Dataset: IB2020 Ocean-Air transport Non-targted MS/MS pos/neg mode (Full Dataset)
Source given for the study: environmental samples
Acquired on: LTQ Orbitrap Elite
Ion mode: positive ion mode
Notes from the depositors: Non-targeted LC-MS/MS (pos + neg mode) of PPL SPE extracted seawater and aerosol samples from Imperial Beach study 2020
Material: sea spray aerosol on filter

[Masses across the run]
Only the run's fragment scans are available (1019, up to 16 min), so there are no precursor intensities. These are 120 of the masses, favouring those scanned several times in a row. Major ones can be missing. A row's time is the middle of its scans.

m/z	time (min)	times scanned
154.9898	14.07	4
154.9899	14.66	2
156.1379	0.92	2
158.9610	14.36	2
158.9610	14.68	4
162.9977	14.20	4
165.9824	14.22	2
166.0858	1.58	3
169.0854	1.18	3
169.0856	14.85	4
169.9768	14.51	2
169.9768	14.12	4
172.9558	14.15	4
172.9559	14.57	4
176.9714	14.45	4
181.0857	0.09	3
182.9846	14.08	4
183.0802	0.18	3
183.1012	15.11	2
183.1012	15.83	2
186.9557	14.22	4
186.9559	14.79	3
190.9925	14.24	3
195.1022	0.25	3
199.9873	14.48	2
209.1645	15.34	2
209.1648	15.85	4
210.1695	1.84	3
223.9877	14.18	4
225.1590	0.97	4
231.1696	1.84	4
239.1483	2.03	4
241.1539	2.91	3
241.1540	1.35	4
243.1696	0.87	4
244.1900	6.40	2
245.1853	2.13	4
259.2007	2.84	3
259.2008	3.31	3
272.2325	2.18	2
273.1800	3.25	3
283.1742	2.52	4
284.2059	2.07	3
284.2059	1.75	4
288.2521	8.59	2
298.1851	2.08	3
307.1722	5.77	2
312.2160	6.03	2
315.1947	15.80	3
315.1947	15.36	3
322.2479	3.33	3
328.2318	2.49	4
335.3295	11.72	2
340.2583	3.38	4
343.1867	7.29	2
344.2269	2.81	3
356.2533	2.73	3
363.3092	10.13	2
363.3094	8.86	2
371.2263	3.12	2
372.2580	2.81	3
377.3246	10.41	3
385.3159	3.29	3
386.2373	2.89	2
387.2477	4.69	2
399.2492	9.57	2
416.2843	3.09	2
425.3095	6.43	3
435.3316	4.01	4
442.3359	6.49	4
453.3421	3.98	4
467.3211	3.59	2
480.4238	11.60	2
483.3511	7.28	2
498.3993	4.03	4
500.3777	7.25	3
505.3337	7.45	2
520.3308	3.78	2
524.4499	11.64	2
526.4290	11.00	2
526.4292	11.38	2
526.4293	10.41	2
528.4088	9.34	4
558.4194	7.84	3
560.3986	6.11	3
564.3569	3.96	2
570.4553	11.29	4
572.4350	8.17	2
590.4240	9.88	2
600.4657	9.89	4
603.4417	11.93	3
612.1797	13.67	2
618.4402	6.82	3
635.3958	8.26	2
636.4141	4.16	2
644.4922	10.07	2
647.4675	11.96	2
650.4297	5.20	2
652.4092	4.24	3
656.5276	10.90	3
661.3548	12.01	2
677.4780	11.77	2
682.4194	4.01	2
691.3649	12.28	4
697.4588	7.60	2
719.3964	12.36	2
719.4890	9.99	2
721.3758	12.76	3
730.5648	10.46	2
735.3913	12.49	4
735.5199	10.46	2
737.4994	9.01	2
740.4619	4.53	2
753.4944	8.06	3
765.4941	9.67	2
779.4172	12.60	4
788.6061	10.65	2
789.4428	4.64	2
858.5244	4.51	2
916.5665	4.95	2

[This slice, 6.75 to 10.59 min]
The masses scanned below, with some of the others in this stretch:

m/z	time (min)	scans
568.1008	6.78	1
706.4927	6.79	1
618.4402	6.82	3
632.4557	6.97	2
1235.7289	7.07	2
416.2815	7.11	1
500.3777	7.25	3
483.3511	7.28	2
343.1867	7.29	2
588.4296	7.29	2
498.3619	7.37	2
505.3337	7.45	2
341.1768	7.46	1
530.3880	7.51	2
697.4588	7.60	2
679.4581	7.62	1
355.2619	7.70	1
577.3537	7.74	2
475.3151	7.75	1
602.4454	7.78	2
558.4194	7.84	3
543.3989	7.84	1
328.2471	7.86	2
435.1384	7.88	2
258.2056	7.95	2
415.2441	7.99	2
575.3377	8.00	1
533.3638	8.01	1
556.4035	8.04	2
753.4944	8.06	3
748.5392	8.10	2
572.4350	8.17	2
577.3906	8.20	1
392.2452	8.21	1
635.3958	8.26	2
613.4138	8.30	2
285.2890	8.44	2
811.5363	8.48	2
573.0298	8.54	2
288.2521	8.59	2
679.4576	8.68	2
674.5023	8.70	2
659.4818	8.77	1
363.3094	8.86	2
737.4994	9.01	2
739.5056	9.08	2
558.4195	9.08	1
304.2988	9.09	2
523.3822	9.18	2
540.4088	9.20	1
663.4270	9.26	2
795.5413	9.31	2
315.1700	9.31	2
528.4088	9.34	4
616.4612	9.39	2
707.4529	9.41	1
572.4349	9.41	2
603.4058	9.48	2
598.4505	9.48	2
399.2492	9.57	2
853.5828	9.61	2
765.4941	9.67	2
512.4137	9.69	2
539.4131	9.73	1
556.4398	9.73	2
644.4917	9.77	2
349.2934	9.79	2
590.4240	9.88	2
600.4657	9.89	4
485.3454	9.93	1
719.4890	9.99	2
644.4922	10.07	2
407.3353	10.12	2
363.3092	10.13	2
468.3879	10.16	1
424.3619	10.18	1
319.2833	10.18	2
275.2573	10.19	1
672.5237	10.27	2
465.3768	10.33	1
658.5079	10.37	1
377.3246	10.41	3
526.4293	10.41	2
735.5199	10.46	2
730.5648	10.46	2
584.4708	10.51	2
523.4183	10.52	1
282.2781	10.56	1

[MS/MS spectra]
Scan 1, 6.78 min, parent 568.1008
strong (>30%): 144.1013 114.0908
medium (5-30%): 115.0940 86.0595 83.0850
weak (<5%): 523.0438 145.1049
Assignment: Small ions: 144.1013 C7H14NO2+, 114.0908 C6H12NO+, 86.0595 C4H8NO+, 83.0850 C6H11+.

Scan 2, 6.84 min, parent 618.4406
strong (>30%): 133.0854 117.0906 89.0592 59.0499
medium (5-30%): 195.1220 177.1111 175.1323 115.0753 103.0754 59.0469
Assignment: Likely formula C29H60O12 ([M+NH4]+, ion C29H64NO12+). Confidence 0.94. Class: Organooxygen compounds.
Fragment ions:
89.0592: C4H9O2+
103.0754: C5H11O2+
115.0753: C6H11O2+
117.0906: C6H13O2+
133.0854: C6H13O3+
175.1323: C9H19O3+
177.1111: C8H17O4+
195.1220: C8H19O5+
Structure candidates for C29H60O12 [M+NH4]+, most likely first:
19% CC(CO)OCC(C)OCC(C)OCC(C)OCC(C)OCC(C)OCC(C)OCCOCCOCCOCCO (in silico)
81% not listed

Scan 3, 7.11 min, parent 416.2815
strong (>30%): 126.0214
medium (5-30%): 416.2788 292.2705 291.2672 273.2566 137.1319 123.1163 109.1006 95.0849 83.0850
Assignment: C22H41NO4S, [M+H]+: FA 20:2 amide of taurine or an isomer (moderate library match). Compound class: N-acyl amide.
Fragment ions:
83.0850: C6H11+
95.0849: C7H11+
109.1006: C8H13+
123.1163: C9H15+
126.0214: C2H8NO3S+
137.1319: C10H17+
273.2566: C20H33+
291.2672: C20H35O+
416.2788: precursor

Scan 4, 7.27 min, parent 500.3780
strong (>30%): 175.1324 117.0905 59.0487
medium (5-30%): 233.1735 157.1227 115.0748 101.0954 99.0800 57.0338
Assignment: Likely PPG (8), CC(O)COC(C)COC(C)COC(C)COC(C)COC(C)COC(C)COC(C)CO (C24H50O9, [M+NH4]+). Confidence 0.71. Class: Organooxygen compounds.
Fragment ions:
57.0338: C3H5O+
59.0487: C3H7O+
99.0800: C6H11O+
101.0954: C6H13O+
115.0748: C6H11O2+
117.0905: C6H13O2+
175.1324: C9H19O3+
233.1735: C12H25O4+
Structure candidates for C24H50O9 [M+NH4]+, most likely first:
71% PPG (8), CC(O)COC(C)COC(C)COC(C)COC(C)COC(C)COC(C)COC(C)CO
6% CC(O)COC(C)COC(C)COC(C)COCC(C)OCC(C)OCC(C)OCC(C)O
23% not listed

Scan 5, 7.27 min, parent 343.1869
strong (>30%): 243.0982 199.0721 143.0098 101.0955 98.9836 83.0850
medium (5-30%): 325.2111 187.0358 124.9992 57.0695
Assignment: Tentatively bis(2-butoxyethyl) 2-hydroxyethyl phosphate, CCCCOCCOP(=O)(OCCO)OCCOCCCC or a related isomer (C14H31O7P, [M+H]+). Confidence 0.52. Class: Organic phosphoric acids and derivatives.
Fragment ions:
57.0695: C4H9+
83.0850: C6H11+
98.9836: H4O4P+
101.0955: C6H13O+
124.9992: C2H6O4P+
143.0098: C2H8O5P+
187.0358: C4H12O6P+
199.0721: C6H16O5P+
243.0982: C8H20O6P+
Structure candidates for C14H31O7P [M+H]+, most likely first:
39% bis(2-butoxyethyl) 2-hydroxyethyl phosphate, CCCCOCCOP(=O)(OCCO)OCCOCCCC
4% CCCCOCCOCCOP(=O)(O)OCCOCCCC (in silico)
57% not listed

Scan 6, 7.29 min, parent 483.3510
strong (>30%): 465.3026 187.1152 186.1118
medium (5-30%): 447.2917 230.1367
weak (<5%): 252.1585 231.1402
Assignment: Composition C24H51O9+; not identified further. This scan alone may not settle the call. Some main peaks are unassigned, so the spectrum may be mixed.

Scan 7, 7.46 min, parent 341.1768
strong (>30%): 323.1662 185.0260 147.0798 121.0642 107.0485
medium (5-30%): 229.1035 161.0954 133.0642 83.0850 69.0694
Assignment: Tentative composition C18H29O4S+. Confidence 0.63.
Fragment ions:
69.0694: C5H9+
83.0850: C6H11+
107.0485: C7H7O+
121.0642: C8H9O+
133.0642: C9H9O+
147.0798: C10H11O+
161.0954: C11H13O+
185.0260: C8H9O3S+
229.1035: C15H17S+
323.1662: C18H27O3S+

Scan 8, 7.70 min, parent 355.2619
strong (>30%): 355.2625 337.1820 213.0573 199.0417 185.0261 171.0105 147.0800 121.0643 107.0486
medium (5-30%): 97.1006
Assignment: Tentative composition C24H35O2+. This scan alone may not settle the call.

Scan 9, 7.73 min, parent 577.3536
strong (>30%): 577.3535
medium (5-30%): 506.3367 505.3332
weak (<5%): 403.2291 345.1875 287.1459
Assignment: Likely formula C27H54O11 ([M+Na]+, ion C27H54NaO11+). Confidence 0.86.
Fragment ions:
287.1459: C12H24NaO6+
345.1875: C15H30NaO7+
403.2291: C18H36NaO8+
505.3332: C24H50NaO9+
577.3535: precursor
Structure candidates for C27H54O11 [M+Na]+, most likely first:
29% CC(O)COC(C)COC(C)COC(C)COC(C)COC(C)COC(C)COC(C)COCCC(=O)O
27% CCCCCCCCOCCOCCOCCOCCOCCOCCOCCOCCOCCC(=O)O
44% not listed

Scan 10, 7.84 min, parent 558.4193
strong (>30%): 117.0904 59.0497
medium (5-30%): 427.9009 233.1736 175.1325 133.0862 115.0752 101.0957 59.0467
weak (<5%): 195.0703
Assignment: Best structure, with high confidence: PPG (9), CC(O)COC(C)COC(C)COC(C)COC(C)COC(C)COC(C)COC(C)COC(C)CO (C27H56O10, [M+NH4]+). Confidence 0.91. Class: Organooxygen compounds. This scan alone may not settle the call.
Fragment ions:
59.0497: C3H7O+
101.0957: C6H13O+
115.0752: C6H11O2+
117.0904: C6H13O2+
133.0862: C6H13O3+
175.1325: C9H19O3+
233.1736: C12H25O4+
Structure candidates for C27H56O10 [M+NH4]+, most likely first:
91% PPG (9), CC(O)COC(C)COC(C)COC(C)COC(C)COC(C)COC(C)COC(C)COC(C)CO
9% not listed

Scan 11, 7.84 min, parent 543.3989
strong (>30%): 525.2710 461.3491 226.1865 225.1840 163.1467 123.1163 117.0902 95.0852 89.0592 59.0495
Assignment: Small ions: 123.1163 C9H15+, 117.0902 C6H13O2+, 95.0852 C7H11+, 89.0592 C4H9O2+. Commonly read as 89.0592 (polyethylene glycol unit), though other structures fit.

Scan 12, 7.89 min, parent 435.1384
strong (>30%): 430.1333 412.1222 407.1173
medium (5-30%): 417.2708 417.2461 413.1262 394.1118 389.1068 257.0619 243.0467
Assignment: Unknown.

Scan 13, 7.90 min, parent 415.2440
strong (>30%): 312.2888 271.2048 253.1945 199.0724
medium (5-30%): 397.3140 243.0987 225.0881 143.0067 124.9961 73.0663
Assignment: Composition C18H40O8P+; not identified further. This scan alone may not settle the call.

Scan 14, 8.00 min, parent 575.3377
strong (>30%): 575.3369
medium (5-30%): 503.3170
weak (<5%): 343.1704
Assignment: No annotation.

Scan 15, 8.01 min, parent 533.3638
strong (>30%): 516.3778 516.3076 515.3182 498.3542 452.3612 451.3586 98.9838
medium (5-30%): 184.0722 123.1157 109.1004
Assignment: Tentative composition C26H54NaO9+. Another ion of the same compound would help confirm this.

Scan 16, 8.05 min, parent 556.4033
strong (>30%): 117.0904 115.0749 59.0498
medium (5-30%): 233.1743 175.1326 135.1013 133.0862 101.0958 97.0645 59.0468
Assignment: Likely formula C27H54O10 ([M+NH4]+, ion C27H58NO10+). Confidence 0.86. Class: Organooxygen compounds.
Fragment ions:
59.0498: C3H7O+
97.0645: C6H9O+
101.0958: C6H13O+
115.0749: C6H11O2+
117.0904: C6H13O2+
133.0862: C6H13O3+
135.1013: C6H15O3+
175.1326: C9H19O3+
233.1743: C12H25O4+

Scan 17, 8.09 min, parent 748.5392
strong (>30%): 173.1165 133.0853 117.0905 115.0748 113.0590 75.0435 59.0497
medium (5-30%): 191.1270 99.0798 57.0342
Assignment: Likely formula C36H74O14 ([M+NH4]+, ion C36H78NO14+). Confidence 0.77.
Fragment ions:
59.0497: C3H7O+
75.0435: C3H7O2+
99.0798: C6H11O+
113.0590: C6H9O2+
115.0748: C6H11O2+
117.0905: C6H13O2+
133.0853: C6H13O3+
173.1165: C9H17O3+
191.1270: C9H19O4+

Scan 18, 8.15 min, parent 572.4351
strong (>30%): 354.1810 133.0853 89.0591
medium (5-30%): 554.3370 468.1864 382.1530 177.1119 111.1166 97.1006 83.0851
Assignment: Likely formula C28H58O10 ([M+NH4]+, ion C28H62NO10+). Confidence 0.93.
Fragment ions:
83.0851: C6H11+
89.0591: C4H9O2+
97.1006: C7H13+
111.1166: C8H15+
133.0853: C6H13O3+
177.1119: C8H17O4+
Structure candidates for C28H58O10 [M+NH4]+, most likely first:
19% CCCCCCCCCCC(O)COCCOCCOCCOCCOCCOCCOCCOCCO
11% OCCCCCCCCCCCCOCCOCCOCCOCCOCCOCCOCCOCCO (in silico)
70% not listed

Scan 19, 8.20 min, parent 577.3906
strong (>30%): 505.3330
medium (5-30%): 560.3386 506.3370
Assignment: Appears at about the same time as scan 18, and the two masses fit one molecule, C28H58O10, as [M+NH4]+ there and [M+Na]+ here. So this ion is probably C28H58NaO10+.
Fragment ions:
505.3330: C24H50NaO9+

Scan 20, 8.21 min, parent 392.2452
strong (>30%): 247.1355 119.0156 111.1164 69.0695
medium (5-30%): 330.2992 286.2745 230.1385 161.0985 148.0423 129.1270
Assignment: Tentative composition C19H38NO5S+. Confidence 0.65.
Fragment ions:
69.0695: C5H9+
111.1164: C8H15+
119.0156: C4H7O2S+
129.1270: C8H17O+
148.0423: C5H10NO2S+
161.0985: C8H17OS+
230.1385: C11H20NO4+
247.1355: C12H23O3S+

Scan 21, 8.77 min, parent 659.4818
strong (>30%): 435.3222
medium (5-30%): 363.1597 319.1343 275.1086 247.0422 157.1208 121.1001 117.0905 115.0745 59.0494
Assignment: Small ions: 117.0905 C6H13O2+, 115.0745 C6H11O2+.

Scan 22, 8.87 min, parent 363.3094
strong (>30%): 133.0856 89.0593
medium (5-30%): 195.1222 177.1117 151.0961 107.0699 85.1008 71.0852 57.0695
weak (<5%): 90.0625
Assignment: Tentatively 3,6,9,12-Tetraoxatetracosan-1-ol, CCCCCCCCCCCCOCCOCCOCCOCCO or a related isomer (C20H42O5, [M+H]+). Confidence 0.66. Class: Organooxygen compounds.
Fragment ions:
57.0695: C4H9+
71.0852: C5H11+
85.1008: C6H13+
107.0699: C4H11O3+
151.0961: C6H15O4+
195.1222: C8H19O5+

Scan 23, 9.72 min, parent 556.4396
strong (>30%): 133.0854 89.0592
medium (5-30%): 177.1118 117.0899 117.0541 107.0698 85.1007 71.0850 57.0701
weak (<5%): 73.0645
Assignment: Likely Octaethylene glycol monododecyl ether, CCCCCCCCCCCCOCCOCCOCCOCCOCCOCCOCCOCCO or a close isomer (C28H58O9, [M+NH4]+). Confidence 0.73. Class: Organooxygen compounds.
Fragment ions:
57.0701: C4H9+
71.0850: C5H11+
73.0645: C4H9O+
85.1007: C6H13+
89.0592: C4H9O2+
107.0698: C4H11O3+
117.0541: C5H9O3+
117.0899: C6H13O2+
133.0854: C6H13O3+
177.1118: C8H17O4+

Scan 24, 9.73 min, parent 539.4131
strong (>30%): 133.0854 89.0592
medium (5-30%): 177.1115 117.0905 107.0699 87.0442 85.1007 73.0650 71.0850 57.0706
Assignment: Appears at about the same time as scan 23, and the two masses fit one molecule, C28H58O9, as [M+NH4]+ there and [M+H]+ here. Tentatively Octaethylene glycol monododecyl ether, CCCCCCCCCCCCOCCOCCOCCOCCOCCOCCOCCOCCO or a related isomer (C28H58O9, [M+H]+). Confidence 0.70. Class: Organooxygen compounds.
Fragment ions:
71.0850: C5H11+
73.0650: C4H9O+
85.1007: C6H13+
87.0442: C4H7O2+
89.0592: C4H9O2+
107.0699: C4H11O3+
117.0905: C6H13O2+
133.0854: C6H13O3+
177.1115: C8H17O4+

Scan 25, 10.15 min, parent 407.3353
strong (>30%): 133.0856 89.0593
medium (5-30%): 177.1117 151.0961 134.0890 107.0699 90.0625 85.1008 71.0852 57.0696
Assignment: Laureth-5, C22H46O6, [M+H]+, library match (level 2). SMILES CCCCCCCCCCCCOCCOCCOCCOCCOCCO Chain isomers are possible. Compound class: Organic oxygen compounds / Organooxygen compounds.
Fragment ions:
57.0696: C4H9+
71.0852: C5H11+
85.1008: C6H13+
151.0961: C6H15O4+

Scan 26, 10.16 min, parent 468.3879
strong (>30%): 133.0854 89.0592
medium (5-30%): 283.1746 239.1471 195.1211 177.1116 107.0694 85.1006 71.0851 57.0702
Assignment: Likely formula C24H50O7 ([M+NH4]+, ion C24H54NO7+). Confidence 0.81. Class: Organooxygen compounds.
Fragment ions:
57.0702: C4H9+
71.0851: C5H11+
85.1006: C6H13+
107.0694: C4H11O3+
195.1211: C8H19O5+
239.1471: C10H23O6+
283.1746: C12H27O7+
Structure candidates for C24H50O7 [M+NH4]+, most likely first:
38% Hexaethylene glycol monododecyl ether, CCCCCCCCCCCCOCCOCCOCCOCCOCCOCCO
5% CCCCCCCCCCC(C)OCCOCCOCCOCCOCCOCCO (in silico)
57% not listed

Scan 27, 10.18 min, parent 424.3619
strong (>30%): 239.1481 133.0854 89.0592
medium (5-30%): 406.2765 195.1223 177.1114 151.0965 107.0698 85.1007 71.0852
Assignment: Elutes with scan 25, and together they fit one molecule, C22H46O6, as [M+H]+ there and [M+NH4]+ here. Likely Laureth-5, CCCCCCCCCCCCOCCOCCOCCOCCOCCO or a close isomer (C22H46O6, [M+NH4]+). Confidence 0.78. Class: Organooxygen compounds.
Fragment ions:
71.0852: C5H11+
85.1007: C6H13+
107.0698: C4H11O3+
151.0965: C6H15O4+
195.1223: C8H19O5+
239.1481: C10H23O6+

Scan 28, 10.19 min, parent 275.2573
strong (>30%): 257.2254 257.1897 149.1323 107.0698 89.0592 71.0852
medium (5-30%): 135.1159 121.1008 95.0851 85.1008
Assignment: Tentatively 2-(2-dodecoxyethoxy)ethanol, CCCCCCCCCCCCOCCOCCO or a related isomer (C16H34O3, [M+H]+). Confidence 0.59.
Fragment ions:
71.0852: C5H11+
85.1008: C6H13+
95.0851: C7H11+
107.0698: C4H11O3+
121.1008: C9H13+
135.1159: C10H15+
149.1323: C11H17+

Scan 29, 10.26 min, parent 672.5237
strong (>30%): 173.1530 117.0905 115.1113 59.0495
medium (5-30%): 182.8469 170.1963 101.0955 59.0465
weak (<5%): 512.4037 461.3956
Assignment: Likely formula C34H70O11 ([M+NH4]+, ion C34H74NO11+). Confidence 0.83. Class: Organooxygen compounds.
Fragment ions:
59.0495: C3H7O+
101.0955: C6H13O+
115.1113: C7H15O+
117.0905: C6H13O2+
173.1530: C10H21O2+
Structure candidates for C34H70O11 [M+NH4]+, most likely first:
23% CCCCOC(C)COC(C)COC(C)COC(C)COC(C)COC(C)COC(C)COC(C)COC(C)COC(C)CO
15% CCCCOCC(C)OCC(C)OCC(C)OCC(C)OCC(C)OCC(C)OCC(C)OCC(C)OCC(C)OCC(C)O (in silico)
62% not listed

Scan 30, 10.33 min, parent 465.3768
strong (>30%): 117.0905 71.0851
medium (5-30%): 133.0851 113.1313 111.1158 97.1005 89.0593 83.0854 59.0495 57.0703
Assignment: Likely formula C25H52O7 ([M+H]+, ion C25H53O7+). Confidence 0.86. Class: Organooxygen compounds.
Fragment ions:
57.0703: C4H9+
59.0495: C3H7O+
71.0851: C5H11+
83.0854: C6H11+
97.1005: C7H13+
111.1158: C8H15+
113.1313: C8H17+
117.0905: C6H13O2+

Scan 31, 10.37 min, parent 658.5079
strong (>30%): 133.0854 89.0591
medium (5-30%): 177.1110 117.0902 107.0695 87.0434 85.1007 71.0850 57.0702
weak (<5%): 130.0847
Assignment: Tentatively C13-Alcohol-10-ethoxylate, CCCCCCCCCCCCCOCCOCCOCCOCCOCCOCCOCCOCCOCCOCCO or a related isomer (C33H68O11, [M+NH4]+). Confidence 0.52. Class: Organooxygen compounds.
Fragment ions:
57.0702: C4H9+
71.0850: C5H11+
85.1007: C6H13+
87.0434: C4H7O2+
89.0591: C4H9O2+
107.0695: C4H11O3+
117.0902: C6H13O2+
133.0854: C6H13O3+
177.1110: C8H17O4+
Structure candidates for C33H68O11 [M+NH4]+, most likely first:
21% C13-Alcohol-10-ethoxylate, CCCCCCCCCCCCCOCCOCCOCCOCCOCCOCCOCCOCCOCCOCCO
4% CC(C)CCCCCCCCCCOCCOCCOCCOCCOCCOCCOCCOCCOCCOCCO
75% not listed

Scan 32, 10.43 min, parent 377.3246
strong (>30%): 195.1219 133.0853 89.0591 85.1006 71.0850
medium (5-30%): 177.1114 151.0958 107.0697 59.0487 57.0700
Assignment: Tentatively 2-[2-[2-(2-tridecoxyethoxy)ethoxy]ethoxy]ethanol, CCCCCCCCCCCCCOCCOCCOCCOCCO or a related isomer (C21H44O5, [M+H]+). Confidence 0.57. Class: Organooxygen compounds.
Fragment ions:
57.0700: C4H9+
59.0487: C3H7O+
71.0850: C5H11+
85.1006: C6H13+
107.0697: C4H11O3+
151.0958: C6H15O4+
195.1219: C8H19O5+

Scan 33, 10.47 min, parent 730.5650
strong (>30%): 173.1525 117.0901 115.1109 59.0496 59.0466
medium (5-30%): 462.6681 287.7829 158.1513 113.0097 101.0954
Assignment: Likely formula C37H76O12 ([M+NH4]+, ion C37H80NO12+). Confidence 0.81. Class: Organooxygen compounds.
Fragment ions:
59.0496: C3H7O+
101.0954: C6H13O+
115.1109: C7H15O+
117.0901: C6H13O2+
173.1525: C10H21O2+
Structure candidates for C37H76O12 [M+NH4]+, most likely first:
34% CCCCOCC(C)OCC(C)OCC(C)OCC(C)OCC(C)OCC(C)OCC(C)OCC(C)OCC(C)OCC(C)OCC(C)O
23% CCCCOC(C)COC(C)COC(C)COC(C)COC(C)COC(C)COC(C)COC(C)COC(C)COC(C)COC(C)CO
4% CCCCOCCCOCCCOCCCOCCCOCCCOCCCOCCCOCCCOCCCOCCCOCCCO
39% not listed

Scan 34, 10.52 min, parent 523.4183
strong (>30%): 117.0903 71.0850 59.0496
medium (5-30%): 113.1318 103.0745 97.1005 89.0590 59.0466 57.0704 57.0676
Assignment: Tentative composition C28H59O8+. Confidence 0.62.
Fragment ions:
57.0704: C4H9+
59.0496: C3H7O+
71.0850: C5H11+
97.1005: C7H13+
103.0745: C5H11O2+
113.1318: C8H17+
117.0903: C6H13O2+

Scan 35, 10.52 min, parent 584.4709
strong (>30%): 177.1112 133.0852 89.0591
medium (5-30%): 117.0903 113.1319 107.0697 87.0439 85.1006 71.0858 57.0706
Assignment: Tentatively CCCCCCCCCCCCCCOCCOCCOCCOCCOCCOCCOCCOCCO or a related isomer (C30H62O9, [M+NH4]+). Confidence 0.55. Class: Organooxygen compounds.
Fragment ions:
57.0706: C4H9+
71.0858: C5H11+
85.1006: C6H13+
87.0439: C4H7O2+
89.0591: C4H9O2+
107.0697: C4H11O3+
113.1319: C8H17+
117.0903: C6H13O2+
133.0852: C6H13O3+
177.1112: C8H17O4+

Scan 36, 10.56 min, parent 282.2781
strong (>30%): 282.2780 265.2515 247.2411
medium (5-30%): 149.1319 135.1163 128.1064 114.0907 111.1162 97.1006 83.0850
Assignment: Tentatively the lipid FA 18:1 amide (C18H35NO, [M+H]+). Confidence 0.51.
Fragment ions:
83.0850: C6H11+
97.1006: C7H13+
111.1162: C8H15+
114.0907: C6H12NO+
128.1064: C7H14NO+
135.1163: C10H15+
149.1319: C11H17+
247.2411: C18H31+
265.2515: C18H33O+
282.2780: precursor

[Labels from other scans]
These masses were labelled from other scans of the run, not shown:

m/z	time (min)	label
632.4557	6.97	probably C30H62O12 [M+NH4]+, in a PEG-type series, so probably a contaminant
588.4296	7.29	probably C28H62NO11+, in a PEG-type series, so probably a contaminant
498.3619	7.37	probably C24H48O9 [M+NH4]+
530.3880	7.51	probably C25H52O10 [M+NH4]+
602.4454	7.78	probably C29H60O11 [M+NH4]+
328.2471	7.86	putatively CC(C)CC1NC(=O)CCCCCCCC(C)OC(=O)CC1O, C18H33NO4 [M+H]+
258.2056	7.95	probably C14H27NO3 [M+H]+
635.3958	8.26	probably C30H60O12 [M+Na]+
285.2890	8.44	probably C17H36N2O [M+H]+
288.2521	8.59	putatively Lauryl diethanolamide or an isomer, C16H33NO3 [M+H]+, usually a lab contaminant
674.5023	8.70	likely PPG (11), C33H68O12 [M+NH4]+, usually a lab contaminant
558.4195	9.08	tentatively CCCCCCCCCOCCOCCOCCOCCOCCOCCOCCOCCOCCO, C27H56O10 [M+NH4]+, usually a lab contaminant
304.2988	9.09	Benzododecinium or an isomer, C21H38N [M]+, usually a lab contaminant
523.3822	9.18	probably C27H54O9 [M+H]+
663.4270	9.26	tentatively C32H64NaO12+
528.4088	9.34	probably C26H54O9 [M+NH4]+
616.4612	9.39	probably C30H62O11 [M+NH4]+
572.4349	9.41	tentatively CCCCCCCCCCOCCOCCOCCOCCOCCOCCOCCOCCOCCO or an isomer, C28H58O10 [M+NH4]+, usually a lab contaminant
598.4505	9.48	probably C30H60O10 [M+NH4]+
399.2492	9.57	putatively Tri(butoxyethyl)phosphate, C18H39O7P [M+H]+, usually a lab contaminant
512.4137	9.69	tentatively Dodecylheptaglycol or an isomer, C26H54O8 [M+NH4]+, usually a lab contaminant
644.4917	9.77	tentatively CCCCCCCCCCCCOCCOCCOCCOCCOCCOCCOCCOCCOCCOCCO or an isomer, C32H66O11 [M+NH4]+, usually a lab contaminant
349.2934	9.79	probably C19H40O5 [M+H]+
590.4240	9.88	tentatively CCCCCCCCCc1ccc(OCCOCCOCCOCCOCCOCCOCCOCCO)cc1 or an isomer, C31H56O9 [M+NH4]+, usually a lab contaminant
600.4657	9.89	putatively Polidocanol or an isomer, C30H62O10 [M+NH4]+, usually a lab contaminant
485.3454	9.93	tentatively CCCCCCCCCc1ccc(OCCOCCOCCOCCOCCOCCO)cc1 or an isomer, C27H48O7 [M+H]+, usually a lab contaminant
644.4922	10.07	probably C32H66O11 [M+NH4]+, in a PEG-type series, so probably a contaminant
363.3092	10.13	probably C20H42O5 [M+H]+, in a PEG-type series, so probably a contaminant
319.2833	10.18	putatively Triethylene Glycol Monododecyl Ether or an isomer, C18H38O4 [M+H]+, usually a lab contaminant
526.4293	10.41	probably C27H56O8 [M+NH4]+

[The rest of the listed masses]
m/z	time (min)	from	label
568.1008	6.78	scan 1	unassigned
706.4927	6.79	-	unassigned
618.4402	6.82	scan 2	probably C29H60O12 [M+NH4]+, in a PEG-type series, so probably a contaminant
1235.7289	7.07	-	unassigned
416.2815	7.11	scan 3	tentatively FA 20:2 amide of taurine or an isomer, C22H41NO4S [M+H]+
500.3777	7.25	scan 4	likely PPG (8), C24H50O9 [M+NH4]+, usually a lab contaminant
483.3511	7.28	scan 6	probably C24H51O9+ (the spectrum may be mixed)
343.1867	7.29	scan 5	tentatively bis(2-butoxyethyl) 2-hydroxyethyl phosphate or an isomer, C14H31O7P [M+H]+, usually a lab contaminant
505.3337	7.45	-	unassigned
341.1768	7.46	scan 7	tentatively C18H29O4S+
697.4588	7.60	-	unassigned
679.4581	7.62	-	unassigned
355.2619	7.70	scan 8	tentatively C24H35O2+
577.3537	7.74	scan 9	probably C27H54O11 [M+Na]+
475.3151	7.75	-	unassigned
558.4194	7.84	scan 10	likely PPG (9), C27H56O10 [M+NH4]+, usually a lab contaminant
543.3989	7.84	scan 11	unassigned
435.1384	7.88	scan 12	unassigned
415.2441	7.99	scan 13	probably C18H40O8P+
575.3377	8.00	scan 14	unassigned
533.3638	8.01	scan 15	tentatively C26H54NaO9+
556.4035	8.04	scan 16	probably C27H54O10 [M+NH4]+
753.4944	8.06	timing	probably [M+Na]+ of the molecule that gives 748.5392 (C36H74O14)
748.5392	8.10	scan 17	probably C36H74O14 [M+NH4]+
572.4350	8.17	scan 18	probably C28H58O10 [M+NH4]+
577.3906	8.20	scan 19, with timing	probably [M+Na]+ of the molecule that gives 572.4350 (C28H58O10)
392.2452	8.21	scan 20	tentatively C19H38NO5S+
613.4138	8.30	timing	probably [M+H]+ of the molecule that gives 635.3958 (C30H60O12)
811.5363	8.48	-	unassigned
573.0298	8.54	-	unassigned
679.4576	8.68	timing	probably [M+Na]+ of the molecule that gives 674.5023 (likely PPG (11)), usually a lab contaminant
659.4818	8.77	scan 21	unassigned
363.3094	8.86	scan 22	tentatively 3,6,9,12-Tetraoxatetracosan-1-ol or an isomer, C20H42O5 [M+H]+, usually a lab contaminant
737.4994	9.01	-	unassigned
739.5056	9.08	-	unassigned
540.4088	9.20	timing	probably [M+NH4]+ of the molecule that gives 523.3822 (C27H54O9)
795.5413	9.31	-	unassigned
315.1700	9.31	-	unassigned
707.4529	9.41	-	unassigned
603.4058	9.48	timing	probably [M+Na]+ of the molecule that gives 598.4505 (C30H60O10)
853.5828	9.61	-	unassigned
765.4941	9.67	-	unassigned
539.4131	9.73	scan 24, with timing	probably [M+H]+ of the molecule that gives 556.4398 (likely Octaethylene glycol monododecyl ether or an isomer), usually a lab contaminant
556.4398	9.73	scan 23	likely Octaethylene glycol monododecyl ether or an isomer, C28H58O9 [M+NH4]+, usually a lab contaminant
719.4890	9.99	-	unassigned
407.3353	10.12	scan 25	putatively Laureth-5 or an isomer, C22H46O6 [M+H]+, usually a lab contaminant
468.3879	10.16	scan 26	probably C24H50O7 [M+NH4]+, in a PEG-type series, so probably a contaminant
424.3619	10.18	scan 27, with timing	probably [M+NH4]+ of the molecule that gives 407.3353 (putatively Laureth-5 or an isomer), usually a lab contaminant
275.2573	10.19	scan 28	tentatively 2-(2-dodecoxyethoxy)ethanol or an isomer, C16H34O3 [M+H]+, usually a lab contaminant
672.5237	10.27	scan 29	probably C34H70O11 [M+NH4]+
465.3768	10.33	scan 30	probably C25H52O7 [M+H]+
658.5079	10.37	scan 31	tentatively C13-Alcohol-10-ethoxylate or an isomer, C33H68O11 [M+NH4]+, usually a lab contaminant
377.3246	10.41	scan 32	tentatively 2-[2-[2-(2-tridecoxyethoxy)ethoxy]ethoxy]ethanol or an isomer, C21H44O5 [M+H]+, usually a lab contaminant
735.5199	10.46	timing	probably [M+Na]+ of the molecule that gives 730.5648 (C37H76O12)
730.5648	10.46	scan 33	probably C37H76O12 [M+NH4]+
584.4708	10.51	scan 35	tentatively CCCCCCCCCCCCCCOCCOCCOCCOCCOCCOCCOCCOCCO or an isomer, C30H62O9 [M+NH4]+, usually a lab contaminant
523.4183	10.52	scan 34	tentatively C28H59O8+
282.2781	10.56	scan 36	tentatively FA 18:1 amide, C18H35NO [M+H]+, usually a lab contaminant

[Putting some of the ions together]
- At 8.10 min, 2 masses probably come from one molecule, C36H74O14: 748.5392 [M+NH4]+ and 753.4944 [M+Na]+.
- At 8.17 min, 2 masses probably come from one molecule, C28H58O10: 572.4350 [M+NH4]+ and 577.3906 [M+Na]+.
- At 8.26 min, 2 masses probably come from one molecule, C30H60O12: 635.3958 [M+Na]+ and 613.4138 [M+H]+.
- At 8.70 min, 2 masses probably come from one molecule, likely PPG (11) (C33H68O12), usually a lab contaminant: 674.5023 [M+NH4]+ and 679.4576 [M+Na]+.
- At 9.18 min, 2 masses probably come from one molecule, C27H54O9: 523.3822 [M+H]+ and 540.4088 [M+NH4]+.
- At 9.48 min, 2 masses probably come from one molecule, C30H60O10: 598.4505 [M+NH4]+ and 603.4058 [M+Na]+.
- At 9.73 min, 2 masses probably come from one molecule, likely Octaethylene glycol monododecyl ether or an isomer (C28H58O9), usually a lab contaminant: 556.4398 [M+NH4]+ and 539.4131 [M+H]+.
- At 10.12 min, 2 masses probably come from one molecule, putatively Laureth-5 or an isomer (C22H46O6), usually a lab contaminant: 407.3353 [M+H]+ and 424.3619 [M+NH4]+.
- At 10.46 min, 2 masses probably come from one molecule, C37H76O12: 730.5648 [M+NH4]+ and 735.5199 [M+Na]+.